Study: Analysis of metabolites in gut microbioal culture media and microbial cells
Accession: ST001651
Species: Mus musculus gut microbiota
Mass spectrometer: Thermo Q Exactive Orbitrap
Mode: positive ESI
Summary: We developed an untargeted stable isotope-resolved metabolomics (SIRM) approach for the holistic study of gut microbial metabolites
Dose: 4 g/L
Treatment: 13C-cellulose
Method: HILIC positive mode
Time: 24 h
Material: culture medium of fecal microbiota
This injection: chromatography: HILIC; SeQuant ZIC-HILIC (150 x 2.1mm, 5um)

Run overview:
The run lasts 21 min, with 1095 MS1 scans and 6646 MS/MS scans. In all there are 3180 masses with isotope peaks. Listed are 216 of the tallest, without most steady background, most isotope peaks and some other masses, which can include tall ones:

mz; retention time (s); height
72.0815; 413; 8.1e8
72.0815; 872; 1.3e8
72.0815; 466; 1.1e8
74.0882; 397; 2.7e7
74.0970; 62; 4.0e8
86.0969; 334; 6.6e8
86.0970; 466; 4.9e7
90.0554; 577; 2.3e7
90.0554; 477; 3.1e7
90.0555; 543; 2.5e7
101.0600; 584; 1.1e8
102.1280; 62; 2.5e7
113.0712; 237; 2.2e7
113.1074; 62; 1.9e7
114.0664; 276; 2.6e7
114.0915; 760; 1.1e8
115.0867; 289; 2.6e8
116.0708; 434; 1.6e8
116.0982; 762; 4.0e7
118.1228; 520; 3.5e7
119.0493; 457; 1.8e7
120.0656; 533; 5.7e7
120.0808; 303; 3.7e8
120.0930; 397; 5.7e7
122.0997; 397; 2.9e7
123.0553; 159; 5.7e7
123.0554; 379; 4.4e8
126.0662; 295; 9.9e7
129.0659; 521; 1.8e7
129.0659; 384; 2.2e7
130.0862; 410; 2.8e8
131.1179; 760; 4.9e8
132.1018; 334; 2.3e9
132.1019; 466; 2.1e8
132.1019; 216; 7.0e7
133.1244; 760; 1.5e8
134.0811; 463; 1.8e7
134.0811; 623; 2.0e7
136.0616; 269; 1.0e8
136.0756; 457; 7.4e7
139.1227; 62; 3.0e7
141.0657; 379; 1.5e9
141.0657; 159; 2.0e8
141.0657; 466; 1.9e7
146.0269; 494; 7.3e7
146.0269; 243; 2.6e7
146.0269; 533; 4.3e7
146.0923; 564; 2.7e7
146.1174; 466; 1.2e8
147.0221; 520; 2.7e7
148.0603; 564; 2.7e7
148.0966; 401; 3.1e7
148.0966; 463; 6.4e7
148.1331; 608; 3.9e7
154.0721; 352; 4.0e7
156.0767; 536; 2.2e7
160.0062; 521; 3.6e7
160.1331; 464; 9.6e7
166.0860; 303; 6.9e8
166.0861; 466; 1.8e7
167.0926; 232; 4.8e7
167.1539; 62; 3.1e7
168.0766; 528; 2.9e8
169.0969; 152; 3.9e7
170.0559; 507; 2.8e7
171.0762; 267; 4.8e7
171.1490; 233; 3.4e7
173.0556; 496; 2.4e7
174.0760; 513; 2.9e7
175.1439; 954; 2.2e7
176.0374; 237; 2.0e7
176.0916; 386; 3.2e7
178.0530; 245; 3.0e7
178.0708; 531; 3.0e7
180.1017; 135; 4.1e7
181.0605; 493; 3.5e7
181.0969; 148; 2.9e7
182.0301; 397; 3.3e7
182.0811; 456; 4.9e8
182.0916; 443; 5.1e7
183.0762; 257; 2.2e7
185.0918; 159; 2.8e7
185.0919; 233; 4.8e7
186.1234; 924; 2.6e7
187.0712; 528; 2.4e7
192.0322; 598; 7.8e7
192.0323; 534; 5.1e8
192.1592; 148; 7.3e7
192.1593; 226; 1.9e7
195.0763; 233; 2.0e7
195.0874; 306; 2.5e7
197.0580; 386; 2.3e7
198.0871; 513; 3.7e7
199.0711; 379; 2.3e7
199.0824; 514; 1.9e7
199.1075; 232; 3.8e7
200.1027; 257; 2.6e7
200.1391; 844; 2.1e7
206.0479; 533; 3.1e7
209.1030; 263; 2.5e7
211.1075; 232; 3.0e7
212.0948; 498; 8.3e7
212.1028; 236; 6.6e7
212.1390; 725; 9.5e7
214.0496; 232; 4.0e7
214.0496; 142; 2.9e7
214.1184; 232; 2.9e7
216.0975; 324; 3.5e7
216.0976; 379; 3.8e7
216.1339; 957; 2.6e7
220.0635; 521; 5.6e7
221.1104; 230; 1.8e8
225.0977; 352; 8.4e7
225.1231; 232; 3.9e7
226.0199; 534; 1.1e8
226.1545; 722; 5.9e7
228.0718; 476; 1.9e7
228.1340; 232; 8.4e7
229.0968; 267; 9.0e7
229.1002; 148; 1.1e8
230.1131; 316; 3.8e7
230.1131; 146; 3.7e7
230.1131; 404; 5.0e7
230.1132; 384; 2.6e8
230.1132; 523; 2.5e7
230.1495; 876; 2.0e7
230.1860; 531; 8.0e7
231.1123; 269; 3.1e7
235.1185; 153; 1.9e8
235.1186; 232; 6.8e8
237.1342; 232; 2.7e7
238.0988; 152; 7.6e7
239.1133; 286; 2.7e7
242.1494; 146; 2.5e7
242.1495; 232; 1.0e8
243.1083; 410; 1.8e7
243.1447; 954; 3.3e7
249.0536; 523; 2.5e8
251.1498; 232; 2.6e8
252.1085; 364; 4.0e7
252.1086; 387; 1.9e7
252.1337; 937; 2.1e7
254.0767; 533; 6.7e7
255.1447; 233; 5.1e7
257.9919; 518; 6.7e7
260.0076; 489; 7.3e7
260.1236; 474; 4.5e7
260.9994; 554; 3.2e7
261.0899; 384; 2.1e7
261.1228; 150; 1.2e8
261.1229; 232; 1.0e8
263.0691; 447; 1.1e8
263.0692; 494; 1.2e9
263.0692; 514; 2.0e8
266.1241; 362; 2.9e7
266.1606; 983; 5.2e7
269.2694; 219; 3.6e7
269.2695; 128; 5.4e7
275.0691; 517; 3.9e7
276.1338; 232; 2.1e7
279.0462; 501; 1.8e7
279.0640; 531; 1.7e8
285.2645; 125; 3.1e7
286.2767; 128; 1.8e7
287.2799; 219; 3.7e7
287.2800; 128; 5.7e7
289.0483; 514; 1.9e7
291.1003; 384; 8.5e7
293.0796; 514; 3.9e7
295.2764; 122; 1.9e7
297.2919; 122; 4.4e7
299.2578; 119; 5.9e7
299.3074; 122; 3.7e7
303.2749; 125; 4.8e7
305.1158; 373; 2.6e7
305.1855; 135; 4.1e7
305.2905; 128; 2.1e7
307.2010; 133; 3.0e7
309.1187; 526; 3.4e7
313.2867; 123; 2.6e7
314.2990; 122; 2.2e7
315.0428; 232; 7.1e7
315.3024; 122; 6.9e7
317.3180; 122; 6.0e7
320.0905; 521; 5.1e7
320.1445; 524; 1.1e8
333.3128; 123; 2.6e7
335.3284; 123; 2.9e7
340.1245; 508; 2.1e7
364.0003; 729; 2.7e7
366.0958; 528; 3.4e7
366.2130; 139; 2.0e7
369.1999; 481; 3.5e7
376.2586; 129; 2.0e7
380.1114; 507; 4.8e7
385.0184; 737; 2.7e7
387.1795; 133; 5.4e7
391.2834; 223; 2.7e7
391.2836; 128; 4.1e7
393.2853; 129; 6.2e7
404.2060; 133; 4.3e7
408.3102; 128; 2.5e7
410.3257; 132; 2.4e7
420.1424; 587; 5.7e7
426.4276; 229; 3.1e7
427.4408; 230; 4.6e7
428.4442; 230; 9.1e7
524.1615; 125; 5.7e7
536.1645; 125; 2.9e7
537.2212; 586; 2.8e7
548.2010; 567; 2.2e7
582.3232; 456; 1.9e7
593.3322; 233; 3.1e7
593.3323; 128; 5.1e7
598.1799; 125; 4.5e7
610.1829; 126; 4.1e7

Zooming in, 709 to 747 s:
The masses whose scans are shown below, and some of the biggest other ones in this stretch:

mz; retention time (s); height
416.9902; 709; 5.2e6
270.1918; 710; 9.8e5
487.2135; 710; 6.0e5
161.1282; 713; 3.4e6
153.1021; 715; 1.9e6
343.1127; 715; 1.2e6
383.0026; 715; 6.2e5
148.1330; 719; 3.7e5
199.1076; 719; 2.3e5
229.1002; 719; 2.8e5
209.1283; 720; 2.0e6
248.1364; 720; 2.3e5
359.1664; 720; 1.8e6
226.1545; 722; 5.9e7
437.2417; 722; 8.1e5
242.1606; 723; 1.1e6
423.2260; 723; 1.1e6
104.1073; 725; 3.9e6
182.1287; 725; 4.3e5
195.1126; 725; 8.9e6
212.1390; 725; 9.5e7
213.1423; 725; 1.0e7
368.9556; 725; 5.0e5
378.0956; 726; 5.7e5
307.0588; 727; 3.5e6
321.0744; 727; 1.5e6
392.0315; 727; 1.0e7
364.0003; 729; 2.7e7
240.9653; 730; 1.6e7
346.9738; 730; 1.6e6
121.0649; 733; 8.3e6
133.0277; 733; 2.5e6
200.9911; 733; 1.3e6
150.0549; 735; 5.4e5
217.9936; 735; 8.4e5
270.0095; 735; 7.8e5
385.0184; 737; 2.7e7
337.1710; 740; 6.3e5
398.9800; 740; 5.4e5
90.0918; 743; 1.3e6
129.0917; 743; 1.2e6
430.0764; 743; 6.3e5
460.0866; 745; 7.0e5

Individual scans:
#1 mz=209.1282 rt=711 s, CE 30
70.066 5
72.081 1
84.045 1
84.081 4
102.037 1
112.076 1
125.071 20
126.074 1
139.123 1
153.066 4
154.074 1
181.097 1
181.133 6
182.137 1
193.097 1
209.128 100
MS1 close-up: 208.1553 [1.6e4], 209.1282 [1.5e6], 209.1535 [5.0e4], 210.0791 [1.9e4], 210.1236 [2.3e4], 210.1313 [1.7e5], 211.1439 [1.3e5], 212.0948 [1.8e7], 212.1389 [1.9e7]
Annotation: Composition C11H17N2O2+; not identified further. (p = 0.99).
Assigned peaks: m/z 70.066 C4H8N+ (C7H9NO2 lost); m/z 84.081 C5H10N+ (C6H7NO2 lost); m/z 125.071 C6H9N2O+ (C5H8O lost); m/z 139.123 C8H15N2+ (C3H2O2 lost); m/z 153.066 C7H9N2O2+ (C4H8 lost); m/z 181.097 C9H13N2O2+ (C2H4 lost); m/z 181.133 C10H17N2O+ (CO lost); m/z 193.097 C10H13N2O2+ (CH4 lost); m/z 209.128 C11H17N2O2+ precursor

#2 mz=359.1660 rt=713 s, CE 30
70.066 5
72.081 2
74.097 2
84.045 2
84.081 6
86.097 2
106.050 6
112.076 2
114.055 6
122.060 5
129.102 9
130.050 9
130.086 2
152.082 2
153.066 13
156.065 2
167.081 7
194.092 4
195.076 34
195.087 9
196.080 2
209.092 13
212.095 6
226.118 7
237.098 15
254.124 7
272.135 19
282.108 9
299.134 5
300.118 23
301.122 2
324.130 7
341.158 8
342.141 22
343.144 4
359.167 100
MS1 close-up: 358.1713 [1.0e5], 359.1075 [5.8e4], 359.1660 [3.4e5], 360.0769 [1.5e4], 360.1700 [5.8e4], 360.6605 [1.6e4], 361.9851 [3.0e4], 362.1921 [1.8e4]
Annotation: Ion C13H23N6O6+, likely [M+H]+ of C13H22N6O6; structure open. (p = 0.93). Likely class: Carboxylic acids and derivatives.
Assigned peaks: m/z 70.066 C4H8N+; m/z 72.081 C4H10N+; m/z 74.097 C4H12N+; m/z 84.045 C4H6NO+; m/z 84.081 C5H10N+; m/z 86.097 C5H12N+; m/z 106.050 C3H8NO3+; m/z 112.076 C6H10NO+; m/z 114.055 C5H8NO2+; m/z 122.060 C7H8NO+; m/z 129.102 C6H13N2O+; m/z 130.050 C5H8NO3+; m/z 130.086 C6H12NO2+; m/z 152.082 C7H10N3O+; m/z 153.066 C7H9N2O2+; m/z 156.065 C7H10NO3+; m/z 167.081 C8H11N2O2+ (C5H12N4O4 lost); m/z 194.092 C9H12N3O2+ (C4H11N3O4 lost); m/z 195.076 C9H11N2O3+ (C4H12N4O3 lost); m/z 209.092 C10H13N2O3+ (C3H10N4O3 lost); m/z 212.095 C11H10N5+; m/z 226.118 C10H16N3O3+ (C3H7N3O3 lost); m/z 237.098 C10H13N4O3+ (C3H10N2O3 lost); m/z 254.124 C10H16N5O3+ (C3H7NO3 lost); m/z 272.135 C10H18N5O4+ (C3H5NO2 lost); m/z 282.108 C12H16N3O5+ (CH7N3O lost); m/z 299.134 C12H19N4O5+ (CH4N2O lost); m/z 324.130 C13H18N5O5+ (H2O + NH3 lost); m/z 341.158 C13H21N6O5+ (H2O lost); m/z 342.141 C13H20N5O6+ (NH3 lost); m/z 359.167 C13H23N6O6+ precursor
Chance of each structure for C13H22N6O6 [M+H]+: NC(N)=NCCCC1NC(=O)C(CC(=O)NC(CO)C(=O)O)NC1=O (in silico), p=12%; something else, p=88%

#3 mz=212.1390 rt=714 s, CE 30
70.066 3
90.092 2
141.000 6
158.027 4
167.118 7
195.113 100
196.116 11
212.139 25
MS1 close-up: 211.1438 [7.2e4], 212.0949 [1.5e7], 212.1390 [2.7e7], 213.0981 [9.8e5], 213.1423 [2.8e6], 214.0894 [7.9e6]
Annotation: Composition C10H18N3O2+; not identified further. (p = 0.93). Likely class: Carboxylic acids and derivatives.
Assigned peaks: m/z 167.118 C9H15N2O+ (CH3NO lost); m/z 195.113 C10H15N2O2+ (NH3 lost); m/z 212.139 C10H18N3O2+ precursor
Chance of each structure: NCCCC1NC(=O)C2CCCN2C1=O as [M+H]+, p=34%; O=C1C2CCCN2C(=O)C2CCCN12 as [M+NH4]+, p=7%; something else, p=59%

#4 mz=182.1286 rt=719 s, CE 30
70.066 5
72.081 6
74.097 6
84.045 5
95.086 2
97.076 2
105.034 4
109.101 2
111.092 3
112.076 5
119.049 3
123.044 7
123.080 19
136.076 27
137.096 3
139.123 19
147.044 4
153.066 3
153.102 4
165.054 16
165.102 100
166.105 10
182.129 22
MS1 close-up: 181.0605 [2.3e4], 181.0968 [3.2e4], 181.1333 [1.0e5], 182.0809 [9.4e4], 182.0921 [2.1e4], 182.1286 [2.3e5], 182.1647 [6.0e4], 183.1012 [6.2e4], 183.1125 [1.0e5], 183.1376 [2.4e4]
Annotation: Composition C9H16N3O+; not identified further. (p = 0.94).
Assigned peaks: m/z 70.066 C4H8N+ (C5H8N2O lost); m/z 72.081 C4H10N+ (C5H6N2O lost); m/z 74.097 C4H12N+ (C5H4N2O lost); m/z 84.045 C4H6NO+ (C5H10N2 lost); m/z 112.076 C6H10NO+ (C3H6N2 lost); m/z 123.080 C8H11O+ (CH5N3 lost); m/z 136.076 C8H10NO+ (CH6N2 lost); m/z 139.123 C8H15N2+ (HNCO lost); m/z 153.102 C8H13N2O+ (CH3N lost); m/z 165.102 C9H13N2O+ (NH3 lost); m/z 182.129 C9H16N3O+ precursor

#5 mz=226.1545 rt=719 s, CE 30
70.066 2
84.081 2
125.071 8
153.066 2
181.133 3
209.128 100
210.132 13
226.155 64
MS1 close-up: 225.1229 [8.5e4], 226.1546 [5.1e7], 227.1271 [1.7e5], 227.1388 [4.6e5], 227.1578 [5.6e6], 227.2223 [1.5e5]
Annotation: Ion C11H20N3O2+, likely [M+H]+ of C11H19N3O2; structure open. (p = 0.98).
Assigned peaks: m/z 125.071 C6H9N2O+ (C5H11NO lost); m/z 209.128 C11H17N2O2+ (NH3 lost); m/z 226.155 C11H20N3O2+ precursor
Chance of each structure for C11H19N3O2 [M+H]+: NCCCCC1NC(=O)C2CCCN2C1=O, p=40%; something else, p=60%

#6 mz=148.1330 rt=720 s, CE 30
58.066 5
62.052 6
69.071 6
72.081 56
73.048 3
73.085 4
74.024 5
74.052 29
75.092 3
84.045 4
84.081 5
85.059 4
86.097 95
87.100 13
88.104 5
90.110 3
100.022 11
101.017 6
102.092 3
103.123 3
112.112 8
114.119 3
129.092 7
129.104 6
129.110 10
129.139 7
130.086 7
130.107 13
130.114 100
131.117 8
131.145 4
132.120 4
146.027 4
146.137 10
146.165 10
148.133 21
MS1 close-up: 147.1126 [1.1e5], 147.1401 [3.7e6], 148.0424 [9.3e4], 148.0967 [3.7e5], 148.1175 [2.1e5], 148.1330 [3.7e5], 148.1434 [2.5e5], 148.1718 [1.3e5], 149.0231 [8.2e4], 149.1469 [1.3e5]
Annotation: Best ion formula, uncertain: C7H18NO2+. The spectrum may be mixed.

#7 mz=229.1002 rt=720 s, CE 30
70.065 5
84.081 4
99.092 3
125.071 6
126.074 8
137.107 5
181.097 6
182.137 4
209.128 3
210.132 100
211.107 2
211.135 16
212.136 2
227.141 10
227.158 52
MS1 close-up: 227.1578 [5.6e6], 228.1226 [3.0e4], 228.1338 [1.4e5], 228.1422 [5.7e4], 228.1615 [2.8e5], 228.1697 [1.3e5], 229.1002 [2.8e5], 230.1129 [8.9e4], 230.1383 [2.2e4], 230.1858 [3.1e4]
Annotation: Best ion formula, uncertain: C10H17N2O2S+. This spectrum alone may not be enough to confirm it. Some main peaks are unassigned, so the spectrum may be mixed.

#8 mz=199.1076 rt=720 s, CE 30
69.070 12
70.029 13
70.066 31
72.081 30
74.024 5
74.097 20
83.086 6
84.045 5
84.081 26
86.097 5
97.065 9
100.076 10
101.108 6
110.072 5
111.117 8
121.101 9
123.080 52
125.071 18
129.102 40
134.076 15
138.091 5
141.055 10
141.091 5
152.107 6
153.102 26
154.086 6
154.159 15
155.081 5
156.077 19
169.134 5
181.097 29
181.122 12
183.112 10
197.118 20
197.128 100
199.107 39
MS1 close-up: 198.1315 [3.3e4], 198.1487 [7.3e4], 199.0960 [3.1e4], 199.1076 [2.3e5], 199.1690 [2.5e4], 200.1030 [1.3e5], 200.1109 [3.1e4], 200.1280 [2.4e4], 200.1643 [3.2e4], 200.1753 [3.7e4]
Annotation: Composition C9H15N2O3+; not identified further. (p = 0.99).
Assigned peaks: m/z 69.070 C5H9+ (C4H6N2O3 lost); m/z 70.029 C3H4NO+ (C6H11NO2 lost); m/z 70.066 C4H8N+ (C5H7NO3 lost); m/z 72.081 C4H10N+ (C5H5NO3 lost); m/z 74.024 C2H4NO2+ (C7H11NO lost); m/z 74.097 C4H12N+ (C5H3NO3 lost); m/z 83.086 C6H11+ (C3H4N2O3 lost); m/z 84.045 C4H6NO+ (C5H9NO2 lost); m/z 84.081 C5H10N+ (C4H5NO3 lost); m/z 86.097 C5H12N+ (C4H3NO3 lost); m/z 97.065 C6H9O+ (C3H6N2O2 lost); m/z 100.076 C5H10NO+ (C4H5NO2 lost); m/z 101.108 C5H13N2+ (C4H2O3 lost); m/z 111.117 C8H15+ (CN2O3 lost); m/z 123.080 C8H11O+ (CH4N2O2 lost); m/z 125.071 C6H9N2O+ (C3H6O2 lost); m/z 129.102 C6H13N2O+ (C3H2O2 lost); m/z 138.091 C8H12NO+ (CH3NO2 lost); m/z 141.055 C7H9O3+ (C2H6N2 lost); m/z 141.091 C8H13O2+ (CH2N2O lost); m/z 153.102 C8H13N2O+ (CH2O2 lost); m/z 154.086 C8H12NO2+ (CH3NO lost); m/z 155.081 C7H11N2O2+ (C2H4O lost); m/z 181.097 C9H13N2O2+ (H2O lost); m/z 199.107 C9H15N2O3+ precursor

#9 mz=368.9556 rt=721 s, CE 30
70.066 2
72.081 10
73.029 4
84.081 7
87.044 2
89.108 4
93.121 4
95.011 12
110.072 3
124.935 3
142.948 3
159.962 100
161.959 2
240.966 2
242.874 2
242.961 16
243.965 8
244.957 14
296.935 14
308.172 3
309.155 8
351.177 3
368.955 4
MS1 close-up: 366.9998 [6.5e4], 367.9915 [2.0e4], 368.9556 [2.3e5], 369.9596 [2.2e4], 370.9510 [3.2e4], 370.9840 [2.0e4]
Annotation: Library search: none. No confident formula. By mass alone: 84.081 C5H10N+, 72.081 C4H10N+.

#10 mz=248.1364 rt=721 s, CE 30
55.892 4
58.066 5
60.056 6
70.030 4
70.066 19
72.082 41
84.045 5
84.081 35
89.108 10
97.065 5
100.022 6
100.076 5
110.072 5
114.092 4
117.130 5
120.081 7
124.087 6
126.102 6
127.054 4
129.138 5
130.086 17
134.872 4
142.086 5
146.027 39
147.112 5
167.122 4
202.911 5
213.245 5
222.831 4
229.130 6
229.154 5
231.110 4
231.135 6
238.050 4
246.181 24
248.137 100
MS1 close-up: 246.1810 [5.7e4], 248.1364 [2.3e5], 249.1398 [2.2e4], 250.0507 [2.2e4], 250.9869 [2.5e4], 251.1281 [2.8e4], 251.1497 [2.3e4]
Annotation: Elutes with scan 5, and together they fit one molecule, C11H19N3O2, as [M+H]+ there and [M+Na]+ here. The ion is then C11H19N3NaO2+.
Assigned peaks: m/z 58.066 C3H8N+ (C8H11N2NaO2 lost); m/z 70.030 C3H4NO+ (C8H15N2NaO lost); m/z 70.066 C4H8N+ (C7H11N2NaO2 lost); m/z 72.082 C4H10N+ (C7H9N2NaO2 lost); m/z 84.045 C4H6NO+ (C7H13N2NaO lost); m/z 84.081 C5H10N+ (C6H9N2NaO2 lost); m/z 89.108 C4H13N2+ (C7H6NNaO2 lost); m/z 97.065 C6H9O+ (C5H10N3NaO lost); m/z 100.076 C5H10NO+ (C6H9N2NaO lost); m/z 110.072 C5H8N3+ (C6H11NaO2 lost); m/z 114.092 C6H12NO+ (C5H7N2NaO lost); m/z 120.081 C8H10N+ (C3H9N2NaO2 lost); m/z 124.087 C6H10N3+ (C5H9NaO2 lost); m/z 126.102 C6H12N3+ (C5H7NaO2 lost); m/z 127.054 C10H7+; m/z 129.138 C7H17N2+ (C4H2NNaO2 lost); m/z 130.086 C6H12NO2+ (C5H7N2Na lost); m/z 142.086 C7H12NO2+ (C4H7N2Na lost); m/z 147.112 C6H15N2O2+ (C5H4NNa lost); m/z 231.110 C11H16N2NaO2+ (NH3 lost); m/z 231.135 C11H18N3NaO+•; m/z 248.137 C11H19N3NaO2+ precursor

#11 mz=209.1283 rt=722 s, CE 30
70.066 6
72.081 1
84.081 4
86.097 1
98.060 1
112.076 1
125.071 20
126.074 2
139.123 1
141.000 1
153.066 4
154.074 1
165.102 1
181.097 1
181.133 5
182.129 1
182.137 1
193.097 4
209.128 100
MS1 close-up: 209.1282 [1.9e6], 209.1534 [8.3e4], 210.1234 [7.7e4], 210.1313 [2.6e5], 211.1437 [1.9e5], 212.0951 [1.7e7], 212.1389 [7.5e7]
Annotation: Elutes with scan 5, and the two masses fit one molecule, C11H19N3O2, as [M+H]+ there and [M+H-NH3]+ here. So this ion is probably C11H17N2O2+.
Assigned peaks: m/z 70.066 C4H8N+ (C7H9NO2 lost); m/z 72.081 C4H10N+ (C7H7NO2 lost); m/z 84.081 C5H10N+ (C6H7NO2 lost); m/z 112.076 C6H10NO+ (C5H7NO lost); m/z 125.071 C6H9N2O+ (C5H8O lost); m/z 139.123 C8H15N2+ (C3H2O2 lost); m/z 153.066 C7H9N2O2+ (C4H8 lost); m/z 181.097 C9H13N2O2+ (C2H4 lost); m/z 181.133 C10H17N2O+ (CO lost); m/z 193.097 C10H13N2O2+ (CH4 lost); m/z 209.128 C11H17N2O2+ precursor

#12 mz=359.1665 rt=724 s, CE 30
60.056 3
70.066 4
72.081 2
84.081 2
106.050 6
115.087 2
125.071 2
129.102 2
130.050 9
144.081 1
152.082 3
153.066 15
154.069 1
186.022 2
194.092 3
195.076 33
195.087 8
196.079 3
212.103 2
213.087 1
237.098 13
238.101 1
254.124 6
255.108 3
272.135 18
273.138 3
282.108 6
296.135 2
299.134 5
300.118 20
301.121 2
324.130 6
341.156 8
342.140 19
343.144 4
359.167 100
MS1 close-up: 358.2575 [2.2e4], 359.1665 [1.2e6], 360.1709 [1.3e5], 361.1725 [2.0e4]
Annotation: Ion C13H23N6O6+, likely [M+H]+ of C13H22N6O6; structure open. (p = 0.94). Likely class: Carboxylic acids and derivatives.
Assigned peaks: m/z 70.066 C4H8N+; m/z 72.081 C4H10N+; m/z 84.081 C5H10N+; m/z 106.050 C3H8NO3+; m/z 115.087 C5H11N2O+; m/z 125.071 C6H9N2O+; m/z 129.102 C6H13N2O+; m/z 130.050 C5H8NO3+; m/z 152.082 C7H10N3O+; m/z 153.066 C7H9N2O2+; m/z 194.092 C9H12N3O2+ (C4H11N3O4 lost); m/z 195.076 C9H11N2O3+ (C4H12N4O3 lost); m/z 212.103 C9H14N3O3+ (C4H9N3O3 lost); m/z 237.098 C10H13N4O3+ (C3H10N2O3 lost); m/z 254.124 C10H16N5O3+ (C3H7NO3 lost); m/z 255.108 C10H15N4O4+ (C3H8N2O2 lost); m/z 272.135 C10H18N5O4+ (C3H5NO2 lost); m/z 296.135 C12H18N5O4+ (CH5NO2 lost); m/z 299.134 C12H19N4O5+ (CH4N2O lost); m/z 300.118 C12H18N3O6+ (CH5N3 lost); m/z 324.130 C13H18N5O5+ (H2O + NH3 lost); m/z 341.156 C13H21N6O5+ (H2O lost); m/z 342.140 C13H20N5O6+ (NH3 lost); m/z 359.167 C13H23N6O6+ precursor
Chance of each structure for C13H22N6O6 [M+H]+: NC(N)=NCCCC1NC(=O)C(CC(=O)NC(CO)C(=O)O)NC1=O (in silico), p=12%; something else, p=88%

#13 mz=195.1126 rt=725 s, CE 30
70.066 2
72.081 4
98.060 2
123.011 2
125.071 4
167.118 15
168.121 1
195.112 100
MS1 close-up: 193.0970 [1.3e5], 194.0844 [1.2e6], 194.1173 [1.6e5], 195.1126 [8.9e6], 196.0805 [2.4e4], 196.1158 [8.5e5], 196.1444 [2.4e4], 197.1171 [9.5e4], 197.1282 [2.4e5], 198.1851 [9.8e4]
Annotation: Composition C10H15N2O2+; not identified further. (p = 0.99).
Assigned peaks: m/z 70.066 C4H8N+ (C6H7NO2 lost); m/z 72.081 C4H10N+ (C6H5NO2 lost); m/z 98.060 C5H8NO+ (C5H7NO lost); m/z 125.071 C6H9N2O+ (C4H6O lost); m/z 167.118 C9H15N2O+ (CO lost); m/z 195.112 C10H15N2O2+ precursor

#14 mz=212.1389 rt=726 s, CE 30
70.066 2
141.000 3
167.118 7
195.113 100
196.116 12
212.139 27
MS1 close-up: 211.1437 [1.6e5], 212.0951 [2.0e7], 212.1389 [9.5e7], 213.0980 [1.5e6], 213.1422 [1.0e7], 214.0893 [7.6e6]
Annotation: Composition C10H18N3O2+; not identified further. (p = 0.93). Likely class: Carboxylic acids and derivatives.
Assigned peaks: m/z 167.118 C9H15N2O+ (CH3NO lost); m/z 195.113 C10H15N2O2+ (NH3 lost); m/z 212.139 C10H18N3O2+ precursor

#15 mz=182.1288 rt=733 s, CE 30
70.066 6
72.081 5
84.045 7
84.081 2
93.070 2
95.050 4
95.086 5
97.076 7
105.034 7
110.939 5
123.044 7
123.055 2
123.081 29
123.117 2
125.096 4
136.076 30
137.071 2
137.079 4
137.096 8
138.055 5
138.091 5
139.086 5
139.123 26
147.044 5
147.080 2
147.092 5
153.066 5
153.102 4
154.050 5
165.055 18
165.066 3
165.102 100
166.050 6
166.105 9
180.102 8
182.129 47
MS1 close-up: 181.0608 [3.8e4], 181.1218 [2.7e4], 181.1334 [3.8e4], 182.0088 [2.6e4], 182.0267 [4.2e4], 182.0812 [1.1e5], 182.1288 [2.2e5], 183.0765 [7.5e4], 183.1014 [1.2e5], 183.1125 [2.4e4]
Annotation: Composition C9H16N3O+; not identified further. (p = 0.94).
Assigned peaks: m/z 70.066 C4H8N+ (C5H8N2O lost); m/z 72.081 C4H10N+ (C5H6N2O lost); m/z 84.045 C4H6NO+ (C5H10N2 lost); m/z 95.050 C6H7O+ (C3H9N3 lost); m/z 95.086 C7H11+ (C2H5N3O lost); m/z 97.076 C5H9N2+ (C4H7NO lost); m/z 123.081 C8H11O+ (CH5N3 lost); m/z 136.076 C8H10NO+ (CH6N2 lost); m/z 138.091 C8H12NO+ (CH4N2 lost); m/z 139.086 C7H11N2O+ (C2H5N lost); m/z 139.123 C8H15N2+ (HNCO lost); m/z 147.092 C9H11N2+ (H2O + NH3 lost); m/z 153.102 C8H13N2O+ (CH3N lost); m/z 165.102 C9H13N2O+ (NH3 lost); m/z 182.129 C9H16N3O+ precursor

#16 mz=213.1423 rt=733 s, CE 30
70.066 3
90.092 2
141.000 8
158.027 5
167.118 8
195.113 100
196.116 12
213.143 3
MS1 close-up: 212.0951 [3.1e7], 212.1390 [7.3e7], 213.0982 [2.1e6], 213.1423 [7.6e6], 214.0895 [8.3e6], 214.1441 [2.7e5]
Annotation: Composition C10H18N3O2+; not identified further. What was isolated is the M+1 isotope of that ion. (p = 0.91)

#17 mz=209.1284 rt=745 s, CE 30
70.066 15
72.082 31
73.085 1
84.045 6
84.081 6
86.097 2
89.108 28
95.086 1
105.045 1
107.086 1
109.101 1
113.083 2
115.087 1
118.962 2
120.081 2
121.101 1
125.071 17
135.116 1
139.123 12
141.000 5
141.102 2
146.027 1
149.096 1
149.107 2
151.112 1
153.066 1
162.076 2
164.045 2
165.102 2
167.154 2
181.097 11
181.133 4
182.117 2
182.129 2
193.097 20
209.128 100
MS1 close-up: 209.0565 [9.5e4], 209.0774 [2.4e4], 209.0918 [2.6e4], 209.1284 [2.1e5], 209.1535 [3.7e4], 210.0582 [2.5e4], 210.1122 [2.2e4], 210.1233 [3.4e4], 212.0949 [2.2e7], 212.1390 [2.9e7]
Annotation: This mass peaks at the same time as that of scan 5, and the two masses fit one molecule, C11H19N3O2, as [M+H]+ there and [M+H-NH3]+ here. The ion is then C11H17N2O2+.
Assigned peaks: m/z 70.066 C4H8N+ (C7H9NO2 lost); m/z 72.082 C4H10N+ (C7H7NO2 lost); m/z 84.045 C4H6NO+ (C7H11NO lost); m/z 84.081 C5H10N+ (C6H7NO2 lost); m/z 86.097 C5H12N+ (C6H5NO2 lost); m/z 89.108 C4H13N2+ (C7H4O2 lost); m/z 95.086 C7H11+ (C4H6N2O2 lost); m/z 107.086 C8H11+ (C3H6N2O2 lost); m/z 109.101 C8H13+ (C3H4N2O2 lost); m/z 115.087 C5H11N2O+ (C6H6O lost); m/z 120.081 C8H10N+ (C3H7NO2 lost); m/z 121.101 C9H13+ (C2H4N2O2 lost); m/z 125.071 C6H9N2O+ (C5H8O lost); m/z 139.123 C8H15N2+ (C3H2O2 lost); m/z 141.102 C7H13N2O+ (C4H4O lost); m/z 149.096 C10H13O+ (CH4N2O lost); m/z 149.107 C9H13N2+ (C2H4O2 lost); m/z 151.112 C10H15O+ (CH2N2O lost); m/z 165.102 C9H13N2O+ (C2H4O lost); m/z 181.097 C9H13N2O2+ (C2H4 lost); m/z 181.133 C10H17N2O+ (CO lost); m/z 182.117 C10H16NO2+ (HCN lost); m/z 193.097 C10H13N2O2+ (CH4 lost); m/z 209.128 C11H17N2O2+ precursor

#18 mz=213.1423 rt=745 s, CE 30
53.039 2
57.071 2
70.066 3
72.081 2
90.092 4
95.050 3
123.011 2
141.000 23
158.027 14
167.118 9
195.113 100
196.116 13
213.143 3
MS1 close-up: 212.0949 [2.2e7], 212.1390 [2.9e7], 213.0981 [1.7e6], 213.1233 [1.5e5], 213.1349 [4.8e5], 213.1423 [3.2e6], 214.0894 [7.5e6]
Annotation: Composition C10H18N3O2+; not identified further. What was isolated is the M+1 isotope of that ion. (p = 0.91)

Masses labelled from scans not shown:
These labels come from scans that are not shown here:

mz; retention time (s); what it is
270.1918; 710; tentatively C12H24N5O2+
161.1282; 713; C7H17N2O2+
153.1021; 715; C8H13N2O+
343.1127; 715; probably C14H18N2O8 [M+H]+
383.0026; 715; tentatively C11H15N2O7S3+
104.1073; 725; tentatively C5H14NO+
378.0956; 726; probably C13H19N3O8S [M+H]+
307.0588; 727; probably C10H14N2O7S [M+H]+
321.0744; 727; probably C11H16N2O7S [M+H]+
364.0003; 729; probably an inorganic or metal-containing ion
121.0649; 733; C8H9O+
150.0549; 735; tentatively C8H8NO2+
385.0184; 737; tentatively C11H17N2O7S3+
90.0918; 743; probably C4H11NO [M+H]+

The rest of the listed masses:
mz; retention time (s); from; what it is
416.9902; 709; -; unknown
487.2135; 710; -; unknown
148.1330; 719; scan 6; tentatively C7H18NO2+ (the spectrum may be mixed)
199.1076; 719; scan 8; C9H15N2O3+
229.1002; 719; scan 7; tentatively C10H17N2O2S+ (the spectrum may be mixed)
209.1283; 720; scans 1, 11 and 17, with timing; probably [M+H-NH3]+ of the molecule that gives 226.1545 (C11H19N3O2)
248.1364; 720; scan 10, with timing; probably [M+Na]+ of the molecule that gives 226.1545 (C11H19N3O2)
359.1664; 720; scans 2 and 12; probably C13H22N6O6 [M+H]+
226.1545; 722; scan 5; probably C11H19N3O2 [M+H]+
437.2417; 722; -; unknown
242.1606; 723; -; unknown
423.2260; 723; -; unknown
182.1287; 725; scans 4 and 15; C9H16N3O+
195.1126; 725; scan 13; C10H15N2O2+
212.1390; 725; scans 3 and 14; C10H18N3O2+
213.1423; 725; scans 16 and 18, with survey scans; probably an isotope peak of 212.1390
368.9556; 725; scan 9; unknown
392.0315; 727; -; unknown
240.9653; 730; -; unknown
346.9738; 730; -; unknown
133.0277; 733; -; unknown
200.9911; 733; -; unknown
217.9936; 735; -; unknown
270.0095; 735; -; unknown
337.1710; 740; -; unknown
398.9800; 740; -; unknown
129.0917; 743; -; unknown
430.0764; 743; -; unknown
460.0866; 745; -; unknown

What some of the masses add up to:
- At 722 s, 3 masses probably come from one molecule, C11H19N3O2: 226.1545 [M+H]+, 248.1364 [M+Na]+ and 209.1283 [M+H-NH3]+.